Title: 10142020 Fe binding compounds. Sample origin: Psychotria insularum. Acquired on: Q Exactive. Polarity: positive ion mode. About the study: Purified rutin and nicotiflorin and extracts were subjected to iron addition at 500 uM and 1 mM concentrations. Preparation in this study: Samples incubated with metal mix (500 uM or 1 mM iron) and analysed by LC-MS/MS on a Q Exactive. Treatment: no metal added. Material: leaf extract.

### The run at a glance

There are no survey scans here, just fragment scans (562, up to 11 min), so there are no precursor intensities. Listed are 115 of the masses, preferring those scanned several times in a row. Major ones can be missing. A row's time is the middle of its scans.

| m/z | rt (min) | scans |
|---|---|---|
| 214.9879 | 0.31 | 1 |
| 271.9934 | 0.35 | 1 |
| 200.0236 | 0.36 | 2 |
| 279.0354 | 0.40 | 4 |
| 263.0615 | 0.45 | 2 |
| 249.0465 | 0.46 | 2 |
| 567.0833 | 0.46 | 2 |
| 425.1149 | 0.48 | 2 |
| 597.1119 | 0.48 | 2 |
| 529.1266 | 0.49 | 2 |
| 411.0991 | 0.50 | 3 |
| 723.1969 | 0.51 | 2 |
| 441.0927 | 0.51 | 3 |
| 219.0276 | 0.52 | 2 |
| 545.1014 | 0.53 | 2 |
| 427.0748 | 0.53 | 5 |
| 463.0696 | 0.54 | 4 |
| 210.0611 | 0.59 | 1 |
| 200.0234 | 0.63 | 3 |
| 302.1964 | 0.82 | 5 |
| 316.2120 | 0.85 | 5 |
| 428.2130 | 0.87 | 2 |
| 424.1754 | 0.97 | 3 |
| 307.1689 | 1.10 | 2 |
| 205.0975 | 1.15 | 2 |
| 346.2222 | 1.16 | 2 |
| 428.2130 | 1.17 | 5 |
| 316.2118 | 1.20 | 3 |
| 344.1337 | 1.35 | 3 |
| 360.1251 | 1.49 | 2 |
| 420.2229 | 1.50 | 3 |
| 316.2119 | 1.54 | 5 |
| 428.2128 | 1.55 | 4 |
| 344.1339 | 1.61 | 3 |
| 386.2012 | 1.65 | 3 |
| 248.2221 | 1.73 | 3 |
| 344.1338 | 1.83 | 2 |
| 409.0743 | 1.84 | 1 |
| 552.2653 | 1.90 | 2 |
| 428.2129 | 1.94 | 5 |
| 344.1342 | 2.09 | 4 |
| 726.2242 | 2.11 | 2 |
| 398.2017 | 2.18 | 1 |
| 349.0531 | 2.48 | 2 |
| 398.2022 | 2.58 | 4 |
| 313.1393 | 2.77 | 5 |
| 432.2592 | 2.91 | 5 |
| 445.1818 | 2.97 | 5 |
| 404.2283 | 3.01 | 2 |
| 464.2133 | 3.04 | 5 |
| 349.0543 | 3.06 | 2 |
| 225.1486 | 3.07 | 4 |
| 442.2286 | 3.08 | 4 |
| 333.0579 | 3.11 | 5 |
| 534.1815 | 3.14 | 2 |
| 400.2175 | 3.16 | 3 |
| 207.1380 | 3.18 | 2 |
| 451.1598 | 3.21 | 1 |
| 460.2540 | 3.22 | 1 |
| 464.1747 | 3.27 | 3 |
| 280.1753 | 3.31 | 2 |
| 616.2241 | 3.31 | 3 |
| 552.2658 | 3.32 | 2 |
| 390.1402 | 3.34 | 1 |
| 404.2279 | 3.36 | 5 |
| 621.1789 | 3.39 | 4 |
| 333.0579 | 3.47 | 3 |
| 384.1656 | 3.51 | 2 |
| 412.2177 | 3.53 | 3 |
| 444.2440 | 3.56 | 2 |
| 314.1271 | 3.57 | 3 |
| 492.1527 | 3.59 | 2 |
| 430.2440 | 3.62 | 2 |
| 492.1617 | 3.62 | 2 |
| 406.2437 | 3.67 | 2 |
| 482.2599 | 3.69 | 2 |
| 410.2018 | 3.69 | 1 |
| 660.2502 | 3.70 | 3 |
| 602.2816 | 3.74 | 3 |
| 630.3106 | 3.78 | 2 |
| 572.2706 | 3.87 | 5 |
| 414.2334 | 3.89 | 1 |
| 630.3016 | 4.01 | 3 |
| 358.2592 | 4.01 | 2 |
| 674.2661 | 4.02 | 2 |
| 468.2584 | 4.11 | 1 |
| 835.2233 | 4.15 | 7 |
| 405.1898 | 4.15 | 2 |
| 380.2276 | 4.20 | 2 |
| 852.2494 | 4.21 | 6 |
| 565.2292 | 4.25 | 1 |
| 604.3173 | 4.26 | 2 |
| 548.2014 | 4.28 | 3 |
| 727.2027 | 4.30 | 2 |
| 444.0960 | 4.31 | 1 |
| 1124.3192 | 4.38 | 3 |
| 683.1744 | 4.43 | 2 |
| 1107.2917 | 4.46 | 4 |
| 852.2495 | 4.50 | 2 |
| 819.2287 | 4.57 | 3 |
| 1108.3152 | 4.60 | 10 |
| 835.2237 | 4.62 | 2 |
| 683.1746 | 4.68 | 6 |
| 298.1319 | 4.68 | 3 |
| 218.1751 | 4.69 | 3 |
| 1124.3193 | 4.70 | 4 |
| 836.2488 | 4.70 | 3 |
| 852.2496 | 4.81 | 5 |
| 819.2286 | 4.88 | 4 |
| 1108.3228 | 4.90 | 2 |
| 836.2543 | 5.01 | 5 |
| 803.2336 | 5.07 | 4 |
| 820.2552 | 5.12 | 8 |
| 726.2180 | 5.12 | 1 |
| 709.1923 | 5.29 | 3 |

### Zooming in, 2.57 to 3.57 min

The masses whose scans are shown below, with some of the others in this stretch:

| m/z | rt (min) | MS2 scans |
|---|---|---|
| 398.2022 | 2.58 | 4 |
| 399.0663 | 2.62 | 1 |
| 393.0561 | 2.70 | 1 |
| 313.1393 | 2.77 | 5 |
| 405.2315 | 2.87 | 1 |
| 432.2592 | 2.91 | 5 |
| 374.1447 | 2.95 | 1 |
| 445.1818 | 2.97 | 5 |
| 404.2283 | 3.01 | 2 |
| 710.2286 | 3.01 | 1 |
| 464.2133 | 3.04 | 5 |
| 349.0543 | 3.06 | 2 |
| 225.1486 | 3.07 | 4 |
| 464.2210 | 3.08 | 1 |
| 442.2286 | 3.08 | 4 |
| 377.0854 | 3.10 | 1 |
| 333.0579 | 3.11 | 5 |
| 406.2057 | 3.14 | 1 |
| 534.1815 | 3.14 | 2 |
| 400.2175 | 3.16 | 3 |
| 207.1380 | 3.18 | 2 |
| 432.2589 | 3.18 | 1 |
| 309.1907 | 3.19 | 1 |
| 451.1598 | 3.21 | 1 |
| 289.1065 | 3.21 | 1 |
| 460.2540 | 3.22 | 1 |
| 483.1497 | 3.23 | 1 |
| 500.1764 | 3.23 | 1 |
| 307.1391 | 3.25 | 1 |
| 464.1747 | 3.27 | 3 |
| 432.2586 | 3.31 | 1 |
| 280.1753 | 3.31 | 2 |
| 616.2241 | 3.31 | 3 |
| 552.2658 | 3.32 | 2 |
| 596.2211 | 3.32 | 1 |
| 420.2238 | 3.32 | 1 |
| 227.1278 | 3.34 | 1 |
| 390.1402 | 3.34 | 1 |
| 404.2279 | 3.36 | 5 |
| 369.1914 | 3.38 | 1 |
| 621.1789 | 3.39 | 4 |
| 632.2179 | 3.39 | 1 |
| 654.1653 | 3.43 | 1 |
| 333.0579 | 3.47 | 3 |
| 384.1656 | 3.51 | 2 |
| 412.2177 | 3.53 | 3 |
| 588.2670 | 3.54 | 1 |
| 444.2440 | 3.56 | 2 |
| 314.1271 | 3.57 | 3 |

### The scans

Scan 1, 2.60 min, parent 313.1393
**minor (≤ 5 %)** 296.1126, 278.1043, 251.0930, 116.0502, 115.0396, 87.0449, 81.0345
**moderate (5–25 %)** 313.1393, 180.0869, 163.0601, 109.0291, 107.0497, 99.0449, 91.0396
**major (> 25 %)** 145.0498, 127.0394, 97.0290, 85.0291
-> Likely Prulaurasin, N#CC(OC1OC(CO)C(O)C(O)C1O)c1ccccc1 or a close isomer (C14H17NO6, [M+NH4]+). (p = 0.84). Class: Organooxygen compounds.
Peak formulas, by exact mass:
  85.0291 C4H5O2+
  91.0396 C3H7O3+
  97.0290 C5H5O2+
  99.0449 C5H7O2+
  107.0497 C7H7O+
  109.0291 C6H5O2+
  127.0394 C6H7O3+
  145.0498 C6H9O4+
  163.0601 C6H11O5+
  180.0869 C6H14NO5+
  313.1393 C14H21N2O6+ (precursor)

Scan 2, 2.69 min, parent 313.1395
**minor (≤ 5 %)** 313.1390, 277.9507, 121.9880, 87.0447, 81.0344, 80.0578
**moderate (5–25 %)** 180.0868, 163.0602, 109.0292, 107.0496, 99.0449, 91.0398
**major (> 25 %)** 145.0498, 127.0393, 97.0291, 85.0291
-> Likely Prulaurasin, N#CC(OC1OC(CO)C(O)C(O)C1O)c1ccccc1 or a close isomer (C14H17NO6, [M+NH4]+). (p = 0.84). Class: Organooxygen compounds.
Peak formulas, by exact mass:
  85.0291 C4H5O2+
  91.0398 C3H7O3+
  97.0291 C5H5O2+
  99.0449 C5H7O2+
  107.0496 C7H7O+
  109.0292 C6H5O2+
  127.0393 C6H7O3+
  145.0498 C6H9O4+
  163.0602 C6H11O5+
  180.0868 C6H14NO5+
  313.1390 C14H21N2O6+ (precursor)

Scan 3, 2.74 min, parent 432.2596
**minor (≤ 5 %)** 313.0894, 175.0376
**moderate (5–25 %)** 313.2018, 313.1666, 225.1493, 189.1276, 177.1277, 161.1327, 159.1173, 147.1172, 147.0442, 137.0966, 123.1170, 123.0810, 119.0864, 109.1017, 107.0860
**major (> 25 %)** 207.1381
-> Ion C21H38NO8+, likely [M+NH4]+ of C21H34O8; structure open. (p = 0.75).
Peak formulas, by exact mass:
  107.0860 C8H11+
  109.1017 C8H13+
  119.0864 C9H11+
  123.0810 C8H11O+
  123.1170 C9H15+
  137.0966 C9H13O+
  147.0442 C9H7O2+
  147.1172 C11H15+
  159.1173 C12H15+
  161.1327 C12H17+
  177.1277 C12H17O+
  189.1276 C13H17O+
  207.1381 C13H19O2+
  225.1493 C13H21O3+
  313.1666 C16H25O6+
  313.2018 C17H29O5+

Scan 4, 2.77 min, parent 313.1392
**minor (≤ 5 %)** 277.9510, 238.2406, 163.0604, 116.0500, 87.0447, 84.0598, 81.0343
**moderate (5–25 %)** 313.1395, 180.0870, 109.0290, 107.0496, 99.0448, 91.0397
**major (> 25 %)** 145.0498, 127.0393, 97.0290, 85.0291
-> Likely Prulaurasin, N#CC(OC1OC(CO)C(O)C(O)C1O)c1ccccc1 or a close isomer (C14H17NO6, [M+NH4]+). (p = 0.84). Class: Organooxygen compounds.
Peak formulas, by exact mass:
  85.0291 C4H5O2+
  91.0397 C3H7O3+
  97.0290 C5H5O2+
  99.0448 C5H7O2+
  107.0496 C7H7O+
  109.0290 C6H5O2+
  127.0393 C6H7O3+
  145.0498 C6H9O4+
  163.0604 C6H11O5+
  180.0870 C6H14NO5+
  313.1395 C14H21N2O6+ (precursor)

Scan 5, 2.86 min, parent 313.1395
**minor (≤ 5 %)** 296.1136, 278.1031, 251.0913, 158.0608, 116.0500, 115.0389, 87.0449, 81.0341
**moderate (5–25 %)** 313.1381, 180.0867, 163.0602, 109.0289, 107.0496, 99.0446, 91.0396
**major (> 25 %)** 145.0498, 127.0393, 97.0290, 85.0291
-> Likely Prulaurasin, N#CC(OC1OC(CO)C(O)C(O)C1O)c1ccccc1 or a close isomer (C14H17NO6, [M+NH4]+). (p = 0.84). Class: Organooxygen compounds.
Peak formulas, by exact mass:
  85.0291 C4H5O2+
  91.0396 C3H7O3+
  97.0290 C5H5O2+
  99.0446 C5H7O2+
  107.0496 C7H7O+
  109.0289 C6H5O2+
  127.0393 C6H7O3+
  145.0498 C6H9O4+
  163.0602 C6H11O5+
  180.0867 C6H14NO5+
  313.1381 C14H21N2O6+ (precursor)

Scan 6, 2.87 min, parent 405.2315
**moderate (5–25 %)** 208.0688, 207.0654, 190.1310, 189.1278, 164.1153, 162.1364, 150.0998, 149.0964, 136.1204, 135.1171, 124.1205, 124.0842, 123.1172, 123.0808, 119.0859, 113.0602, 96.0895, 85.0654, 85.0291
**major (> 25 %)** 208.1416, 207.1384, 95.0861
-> Ion formula C19H34NO8+; adduct and structure open. What was isolated is the M+1 isotope of that ion.

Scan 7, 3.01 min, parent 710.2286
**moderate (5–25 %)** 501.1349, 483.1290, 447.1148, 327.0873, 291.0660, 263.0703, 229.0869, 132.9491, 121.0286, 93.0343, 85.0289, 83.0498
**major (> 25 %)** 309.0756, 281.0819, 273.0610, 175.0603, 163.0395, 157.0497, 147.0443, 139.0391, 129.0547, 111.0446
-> Ion C32H40NO17+, likely [M+NH4]+ of C32H36O17; structure open. (p = 0.95).
Peak formulas, by exact mass:
  83.0498 C5H7O+
  85.0289 C4H5O2+
  93.0343 C6H5O+
  111.0446 C6H7O2+
  121.0286 C7H5O2+
  129.0547 C6H9O3+
  139.0391 C7H7O3+
  147.0443 C9H7O2+
  157.0497 C7H9O4+
  163.0395 C9H7O3+
  175.0603 C7H11O5+
  229.0869 C14H13O3+
  263.0703 C17H11O3+
  273.0610 C11H13O8+
  281.0819 C17H13O4+
  291.0660 C18H11O4+
  309.0756 C18H13O5+
  327.0873 C18H15O6+
  447.1148 C18H23O13+
  483.1290 C25H23O10+

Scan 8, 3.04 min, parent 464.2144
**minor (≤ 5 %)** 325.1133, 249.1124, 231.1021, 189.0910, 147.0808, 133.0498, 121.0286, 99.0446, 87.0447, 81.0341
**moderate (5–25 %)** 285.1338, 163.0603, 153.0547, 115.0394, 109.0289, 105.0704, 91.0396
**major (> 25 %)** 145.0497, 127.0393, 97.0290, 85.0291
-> Ion C20H34NO11+, likely [M+NH4]+ of C20H30O11; structure open. (p = 1.00). Class: Organooxygen compounds.
Chance of each structure for C20H30O11 [M+NH4]+:
  OCC1OC(OCC2OC(OCCc3ccccc3)C(O)C(O)C2O)C(O)C(O)C1O 0.13
  Phenethyl sophoroside, OCC1OC(OC2C(OCCc3ccccc3)OC(CO)C(O)C2O)C(O)C(O)C1O 0.07
  something else 0.80
Peak formulas, by exact mass:
  85.0291 C4H5O2+
  91.0396 C3H7O3+
  97.0290 C5H5O2+
  99.0446 C5H7O2+
  105.0704 C8H9+
  109.0289 C6H5O2+
  115.0394 C5H7O3+
  127.0393 C6H7O3+
  133.0498 C5H9O4+
  145.0497 C6H9O4+
  153.0547 C8H9O3+
  163.0603 C6H11O5+
  285.1338 C14H21O6+

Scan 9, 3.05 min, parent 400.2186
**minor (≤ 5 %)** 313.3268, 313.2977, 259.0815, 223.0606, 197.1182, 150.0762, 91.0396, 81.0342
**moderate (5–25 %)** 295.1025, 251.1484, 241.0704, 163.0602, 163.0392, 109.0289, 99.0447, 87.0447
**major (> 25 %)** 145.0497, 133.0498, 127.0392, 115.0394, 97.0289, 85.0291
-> Ion C16H34NO10+, likely [M+NH4]+ of C16H30O10; structure open. (p = 1.00). Class: Fatty Acyls.
Chance of each structure for C16H30O10 [M+NH4]+:
  CC(C)CCOC1OC(COC2OCC(O)C(O)C2O)C(O)C(O)C1O 0.13
  CCCCCOC1OC(COC2OCC(O)C(O)C2O)C(O)C(O)C1O (in silico) 0.07
  something else 0.80
Peak formulas, by exact mass:
  85.0291 C4H5O2+
  87.0447 C4H7O2+
  97.0289 C5H5O2+
  99.0447 C5H7O2+
  109.0289 C6H5O2+
  115.0394 C5H7O3+
  127.0392 C6H7O3+
  133.0498 C5H9O4+
  145.0497 C6H9O4+
  150.0762 C5H12NO4+
  163.0392 C9H7O3+
  163.0602 C6H11O5+

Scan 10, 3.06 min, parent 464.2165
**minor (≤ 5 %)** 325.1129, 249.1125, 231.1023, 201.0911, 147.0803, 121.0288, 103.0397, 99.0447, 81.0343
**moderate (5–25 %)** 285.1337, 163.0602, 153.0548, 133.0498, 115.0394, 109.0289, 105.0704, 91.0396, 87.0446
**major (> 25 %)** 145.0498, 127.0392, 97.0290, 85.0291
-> By mass alone: 115.0394 C5H7O3+, 109.0289 C6H5O2+, 105.0704 C8H9+, 97.0290 C5H5O2+, 91.0396 C3H7O3+, 87.0446 C4H7O2+, 85.0291 C4H5O2+.

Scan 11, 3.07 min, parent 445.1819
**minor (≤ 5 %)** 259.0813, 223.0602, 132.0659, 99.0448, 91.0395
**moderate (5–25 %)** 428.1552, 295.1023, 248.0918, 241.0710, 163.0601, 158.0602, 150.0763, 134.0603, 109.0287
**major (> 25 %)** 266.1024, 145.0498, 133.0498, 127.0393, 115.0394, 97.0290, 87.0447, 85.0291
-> Ion C19H29N2O10+, likely [M+NH4]+ of C19H25NO10; structure open. (p = 0.99).
Chance of each structure for C19H25NO10 [M+NH4]+:
  Vicianin, N#CC(OC1OC(COC2OCC(O)C(O)C2O)C(O)C(O)C1O)c1ccccc1 0.10
  something else 0.90
Peak formulas, by exact mass:
  85.0291 C4H5O2+
  87.0447 C4H7O2+
  91.0395 C3H7O3+
  97.0290 C5H5O2+
  99.0448 C5H7O2+
  109.0287 C6H5O2+
  115.0394 C5H7O3+
  127.0393 C6H7O3+
  132.0659 C5H10NO3+
  133.0498 C5H9O4+
  134.0603 C8H8NO+
  145.0498 C6H9O4+
  150.0763 C5H12NO4+
  158.0602 C10H8NO+
  163.0601 C6H11O5+
  223.0602 C11H11O5+
  241.0710 C11H13O6+
  248.0918 C13H14NO4+
  259.0813 C11H15O7+
  266.1024 C13H16NO5+
  295.1023 C11H19O9+
  428.1552 C19H26NO10+ loss of NH3

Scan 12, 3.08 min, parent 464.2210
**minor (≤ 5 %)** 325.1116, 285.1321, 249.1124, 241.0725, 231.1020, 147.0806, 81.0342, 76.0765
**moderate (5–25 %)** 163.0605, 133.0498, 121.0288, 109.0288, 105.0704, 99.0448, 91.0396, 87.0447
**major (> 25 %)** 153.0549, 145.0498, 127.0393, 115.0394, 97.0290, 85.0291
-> Candidate ion formulas, none certain: C23H34N3O5S+, score 0.39. By mass alone: 115.0394 C5H7O3+, 109.0288 C6H5O2+, 105.0704 C8H9+, 99.0448 C5H7O2+, 97.0290 C5H5O2+, 91.0396 C3H7O3+, 87.0447 C4H7O2+, 85.0291 C4H5O2+.

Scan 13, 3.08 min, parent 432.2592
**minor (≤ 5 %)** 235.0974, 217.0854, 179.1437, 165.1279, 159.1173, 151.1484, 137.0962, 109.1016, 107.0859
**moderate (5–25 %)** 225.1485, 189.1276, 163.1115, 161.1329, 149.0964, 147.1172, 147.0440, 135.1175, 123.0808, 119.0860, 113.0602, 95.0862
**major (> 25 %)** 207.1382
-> Ion C21H38NO8+, likely [M+NH4]+ of C21H34O8; structure open. (p = 0.93).
Peak formulas, by exact mass:
  95.0862 C7H11+
  107.0859 C8H11+
  113.0602 C6H9O2+
  119.0860 C9H11+
  123.0808 C8H11O+
  135.1175 C10H15+
  147.0440 C9H7O2+
  147.1172 C11H15+
  149.0964 C10H13O+
  159.1173 C12H15+
  161.1329 C12H17+
  163.1115 C11H15O+
  189.1276 C13H17O+
  207.1382 C13H19O2+
  225.1485 C13H21O3+

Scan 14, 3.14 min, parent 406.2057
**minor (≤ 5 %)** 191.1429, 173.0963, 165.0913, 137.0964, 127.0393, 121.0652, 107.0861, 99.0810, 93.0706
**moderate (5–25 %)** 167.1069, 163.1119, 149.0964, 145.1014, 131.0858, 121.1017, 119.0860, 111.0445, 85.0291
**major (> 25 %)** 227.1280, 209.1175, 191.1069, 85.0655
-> Neutral formula C18H28O9 ([M+NH4]+); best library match 12:4+3O fatty acyl hexoside, SMILES O=C(O)CC1CCC(=O)C1CC=CCCOC1OC(CO)C(O)C(O)C1O. Isomers are not excluded. Compound class: Fatty Acyls.
Peak formulas, by exact mass:
  85.0291 C4H5O2+
  85.0655 C5H9O+
  93.0706 C7H9+
  99.0810 C6H11O+
  107.0861 C8H11+
  111.0445 C6H7O2+
  119.0860 C9H11+
  121.0652 C8H9O+
  121.1017 C9H13+
  131.0858 C10H11+
  137.0964 C9H13O+
  145.1014 C11H13+
  149.0964 C10H13O+
  163.1119 C11H15O+
  165.0913 C10H13O2+
  167.1069 C10H15O2+
  173.0963 C12H13O+
  191.1069 C12H15O2+
  209.1175 C12H17O3+
  227.1280 C12H19O4+

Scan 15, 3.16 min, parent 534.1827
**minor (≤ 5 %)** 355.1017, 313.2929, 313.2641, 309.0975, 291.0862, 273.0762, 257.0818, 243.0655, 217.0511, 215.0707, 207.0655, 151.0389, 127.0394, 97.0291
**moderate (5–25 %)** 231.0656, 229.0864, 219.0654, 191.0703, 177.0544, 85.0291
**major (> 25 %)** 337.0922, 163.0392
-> Ion C22H32NO14+, likely [M+NH4]+ of C22H28O14; structure open. (p = 0.88).
Peak formulas, by exact mass:
  85.0291 C4H5O2+
  97.0291 C5H5O2+
  127.0394 C6H7O3+
  163.0392 C9H7O3+
  177.0544 C10H9O3+
  191.0703 C11H11O3+
  219.0654 C12H11O4+
  229.0864 C14H13O3+
  231.0656 C13H11O4+
  337.0922 C16H17O8+

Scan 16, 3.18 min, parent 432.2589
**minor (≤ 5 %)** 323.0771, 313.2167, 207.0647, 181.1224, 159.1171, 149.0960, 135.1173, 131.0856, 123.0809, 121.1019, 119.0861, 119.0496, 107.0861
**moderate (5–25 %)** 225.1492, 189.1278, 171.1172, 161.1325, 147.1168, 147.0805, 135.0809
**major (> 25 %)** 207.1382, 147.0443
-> Ion C21H38NO8+, likely [M+NH4]+ of C21H34O8; structure open. (p = 0.71).
Peak formulas, by exact mass:
  121.1019 C9H13+
  123.0809 C8H11O+
  135.0809 C9H11O+
  147.0443 C9H7O2+
  147.0805 C10H11O+
  147.1168 C11H15+
  161.1325 C12H17+
  171.1172 C13H15+
  189.1278 C13H17O+
  207.1382 C13H19O2+
  225.1492 C13H21O3+

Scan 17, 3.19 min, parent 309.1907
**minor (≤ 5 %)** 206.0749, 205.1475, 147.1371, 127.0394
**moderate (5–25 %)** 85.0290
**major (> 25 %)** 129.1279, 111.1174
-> Ion C14H29O7+, likely [M+H]+ of C14H28O7; structure open. (p = 0.92). Class: Fatty Acyls.
Peak formulas, by exact mass:
  85.0290 C4H5O2+
  111.1174 C8H15+
  127.0394 C6H7O3+
  129.1279 C8H17O+

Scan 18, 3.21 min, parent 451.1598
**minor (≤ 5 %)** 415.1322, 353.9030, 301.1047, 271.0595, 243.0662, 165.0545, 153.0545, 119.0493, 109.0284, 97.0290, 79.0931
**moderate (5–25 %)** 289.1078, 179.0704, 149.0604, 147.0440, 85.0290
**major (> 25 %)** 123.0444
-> Ion C22H27O10+, likely [M+H]+ of C22H26O10; structure open. (p = 0.84).
Chance of each structure for C22H26O10 [M+H]+:
  Auriculoside, COc1c(O)cc(C2CCc3ccc(O)cc3O2)cc1OC1OC(CO)C(O)C(O)C1O 0.12
  something else 0.88
Peak formulas, by exact mass:
  85.0290 C4H5O2+
  123.0444 C7H7O2+
  147.0440 C9H7O2+
  149.0604 C9H9O2+
  153.0545 C8H9O3+
  179.0704 C10H11O3+
  289.1078 C16H17O5+

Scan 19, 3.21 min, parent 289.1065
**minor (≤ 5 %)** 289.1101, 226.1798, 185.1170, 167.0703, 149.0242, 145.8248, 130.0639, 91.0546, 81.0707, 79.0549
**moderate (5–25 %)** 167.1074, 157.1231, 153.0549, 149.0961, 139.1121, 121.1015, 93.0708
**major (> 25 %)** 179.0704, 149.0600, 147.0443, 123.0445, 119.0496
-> Ion C16H17O5+, likely [M+H]+ of C16H16O5; structure open. (p = 0.84).
Chance of each structure for C16H16O5 [M+H]+:
  COc1ccc(C2COc3cc(O)ccc3C2)c(O)c1O 0.05
  COc1cc(C2CCc3ccc(O)cc3O2)cc(O)c1O (in silico) 0.05
  something else 0.90
Peak formulas, by exact mass:
  93.0708 C7H9+
  119.0496 C8H7O+
  121.1015 C9H13+
  123.0445 C7H7O2+
  147.0443 C9H7O2+
  149.0600 C9H9O2+
  149.0961 C10H13O+
  153.0549 C8H9O3+
  179.0704 C10H11O3+
  289.1101 C16H17O5+ (precursor)

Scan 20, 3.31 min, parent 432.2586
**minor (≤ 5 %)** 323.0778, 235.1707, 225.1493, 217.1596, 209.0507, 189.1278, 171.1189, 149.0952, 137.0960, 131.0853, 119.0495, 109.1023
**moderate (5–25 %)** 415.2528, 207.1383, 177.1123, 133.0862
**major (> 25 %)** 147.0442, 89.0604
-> Ion formula probably C21H38NO8+. A better scan would help confirm this. (p = 0.73).
Peak formulas, by exact mass:
  89.0604 C4H9O2+
  133.0862 C6H13O3+
  147.0442 C9H7O2+
  177.1123 C8H17O4+
  207.1383 C13H19O2+

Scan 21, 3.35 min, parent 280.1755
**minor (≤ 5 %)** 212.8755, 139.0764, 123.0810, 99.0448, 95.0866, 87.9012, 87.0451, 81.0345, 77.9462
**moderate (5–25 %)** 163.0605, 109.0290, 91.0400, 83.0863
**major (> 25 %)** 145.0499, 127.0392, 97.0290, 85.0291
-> Tentatively CCC=CCCOC1OC(CO)C(O)C(O)C1O or a related isomer (C12H22O6, [M+NH4]+). (p = 0.60).
Peak formulas, by exact mass:
  81.0345 C5H5O+
  83.0863 C6H11+
  85.0291 C4H5O2+
  91.0400 C3H7O3+
  95.0866 C7H11+
  97.0290 C5H5O2+
  99.0448 C5H7O2+
  109.0290 C6H5O2+
  127.0392 C6H7O3+
  145.0499 C6H9O4+
  163.0605 C6H11O5+

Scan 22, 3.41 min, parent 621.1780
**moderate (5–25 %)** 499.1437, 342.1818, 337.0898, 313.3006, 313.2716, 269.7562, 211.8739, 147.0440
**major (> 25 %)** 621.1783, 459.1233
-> Ion formula C27H34NaO15+; adduct and structure open. Another ion of the same compound would help confirm this.

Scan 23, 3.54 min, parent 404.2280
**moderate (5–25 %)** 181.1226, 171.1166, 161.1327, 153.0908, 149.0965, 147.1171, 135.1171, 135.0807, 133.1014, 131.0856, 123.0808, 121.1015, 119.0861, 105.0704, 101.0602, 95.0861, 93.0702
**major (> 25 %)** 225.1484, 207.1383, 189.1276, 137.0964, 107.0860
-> Ion C19H34NO8+, likely [M+NH4]+ of C19H30O8; structure open. (p = 0.85).
Peak formulas, by exact mass:
  93.0702 C7H9+
  95.0861 C7H11+
  101.0602 C5H9O2+
  105.0704 C8H9+
  107.0860 C8H11+
  119.0861 C9H11+
  121.1015 C9H13+
  123.0808 C8H11O+
  131.0856 C10H11+
  133.1014 C10H13+
  135.0807 C9H11O+
  135.1171 C10H15+
  137.0964 C9H13O+
  147.1171 C11H15+
  149.0965 C10H13O+
  153.0908 C9H13O2+
  161.1327 C12H17+
  171.1166 C13H15+
  181.1226 C11H17O2+
  189.1276 C13H17O+
  207.1383 C13H19O2+
  225.1484 C13H21O3+

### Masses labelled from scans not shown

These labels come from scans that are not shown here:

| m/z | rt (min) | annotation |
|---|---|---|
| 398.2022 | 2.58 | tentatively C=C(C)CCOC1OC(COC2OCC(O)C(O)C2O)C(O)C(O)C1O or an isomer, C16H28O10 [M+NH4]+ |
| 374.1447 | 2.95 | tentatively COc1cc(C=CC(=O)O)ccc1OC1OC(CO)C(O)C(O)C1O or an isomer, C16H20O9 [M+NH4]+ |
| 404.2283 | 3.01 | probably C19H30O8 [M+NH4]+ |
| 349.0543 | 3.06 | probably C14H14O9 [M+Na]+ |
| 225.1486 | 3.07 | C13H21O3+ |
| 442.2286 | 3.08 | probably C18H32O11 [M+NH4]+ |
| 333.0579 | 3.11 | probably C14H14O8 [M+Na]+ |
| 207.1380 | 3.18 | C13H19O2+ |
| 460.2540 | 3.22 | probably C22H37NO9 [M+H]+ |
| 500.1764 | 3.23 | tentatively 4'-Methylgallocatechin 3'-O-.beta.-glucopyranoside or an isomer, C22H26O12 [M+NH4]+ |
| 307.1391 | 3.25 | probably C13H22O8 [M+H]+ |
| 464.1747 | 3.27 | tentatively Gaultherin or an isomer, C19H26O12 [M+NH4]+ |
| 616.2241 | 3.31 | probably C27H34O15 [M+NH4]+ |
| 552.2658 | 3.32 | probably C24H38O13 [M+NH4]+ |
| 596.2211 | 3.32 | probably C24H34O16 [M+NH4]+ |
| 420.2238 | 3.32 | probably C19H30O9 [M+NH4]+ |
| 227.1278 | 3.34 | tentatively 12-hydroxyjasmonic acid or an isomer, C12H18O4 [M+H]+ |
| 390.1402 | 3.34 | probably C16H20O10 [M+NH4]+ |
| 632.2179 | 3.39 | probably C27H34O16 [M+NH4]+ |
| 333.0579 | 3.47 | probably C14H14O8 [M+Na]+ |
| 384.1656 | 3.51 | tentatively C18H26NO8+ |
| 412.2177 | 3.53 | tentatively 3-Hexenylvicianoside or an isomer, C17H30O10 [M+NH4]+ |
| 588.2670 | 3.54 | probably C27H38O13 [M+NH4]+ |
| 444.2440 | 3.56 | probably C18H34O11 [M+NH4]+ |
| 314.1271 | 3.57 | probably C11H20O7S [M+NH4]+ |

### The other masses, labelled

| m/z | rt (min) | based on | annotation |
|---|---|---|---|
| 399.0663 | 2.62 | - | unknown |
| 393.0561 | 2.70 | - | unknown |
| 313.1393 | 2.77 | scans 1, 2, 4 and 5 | likely Prulaurasin or an isomer, C14H17NO6 [M+NH4]+ |
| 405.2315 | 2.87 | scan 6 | perhaps an isotope peak of C19H34NO8+ |
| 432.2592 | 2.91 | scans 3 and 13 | probably C21H34O8 [M+NH4]+ |
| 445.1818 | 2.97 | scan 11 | probably C19H25NO10 [M+NH4]+ |
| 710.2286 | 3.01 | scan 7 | probably C32H36O17 [M+NH4]+ |
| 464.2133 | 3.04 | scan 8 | probably C20H30O11 [M+NH4]+ |
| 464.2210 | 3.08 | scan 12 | unknown |
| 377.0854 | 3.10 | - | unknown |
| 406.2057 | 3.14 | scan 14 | putatively 12:4+3O fatty acyl hexoside or an isomer, C18H28O9 [M+NH4]+ |
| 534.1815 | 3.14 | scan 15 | probably C22H28O14 [M+NH4]+ |
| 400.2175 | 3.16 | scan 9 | probably C16H30O10 [M+NH4]+ |
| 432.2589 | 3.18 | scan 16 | probably C21H34O8 [M+NH4]+ |
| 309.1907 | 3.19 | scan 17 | probably C14H28O7 [M+H]+ |
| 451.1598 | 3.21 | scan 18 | probably C22H26O10 [M+H]+ |
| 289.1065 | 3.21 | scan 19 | probably C16H16O5 [M+H]+ |
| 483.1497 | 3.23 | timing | probably [M+H]+ of the molecule that gives 500.1764 (C22H26O12) |
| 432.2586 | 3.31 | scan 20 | tentatively C21H38NO8+ |
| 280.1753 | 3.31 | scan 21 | tentatively CCC=CCCOC1OC(CO)C(O)C(O)C1O or an isomer, C12H22O6 [M+NH4]+ |
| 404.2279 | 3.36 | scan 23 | probably C19H30O8 [M+NH4]+ |
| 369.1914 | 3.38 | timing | probably [M+H-H2O]+ of the molecule that gives 404.2279 (C19H30O8) |
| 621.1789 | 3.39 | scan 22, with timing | probably [M+Na]+ of the molecule that gives 616.2241 (C27H34O15) |
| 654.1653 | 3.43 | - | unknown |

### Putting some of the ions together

- At 3.23 min, 2 masses probably come from one molecule, tentatively 4'-Methylgallocatechin 3'-O-.beta.-glucopyranoside or an isomer (C22H26O12): 500.1764 [M+NH4]+ and 483.1497 [M+H]+.
- At 3.31 min, 2 masses probably come from one molecule, C27H34O15: 616.2241 [M+NH4]+ and 621.1789 [M+Na]+.
- At 3.36 min, 2 masses probably come from one molecule, C19H30O8: 404.2279 [M+NH4]+ and 369.1914 [M+H-H2O]+.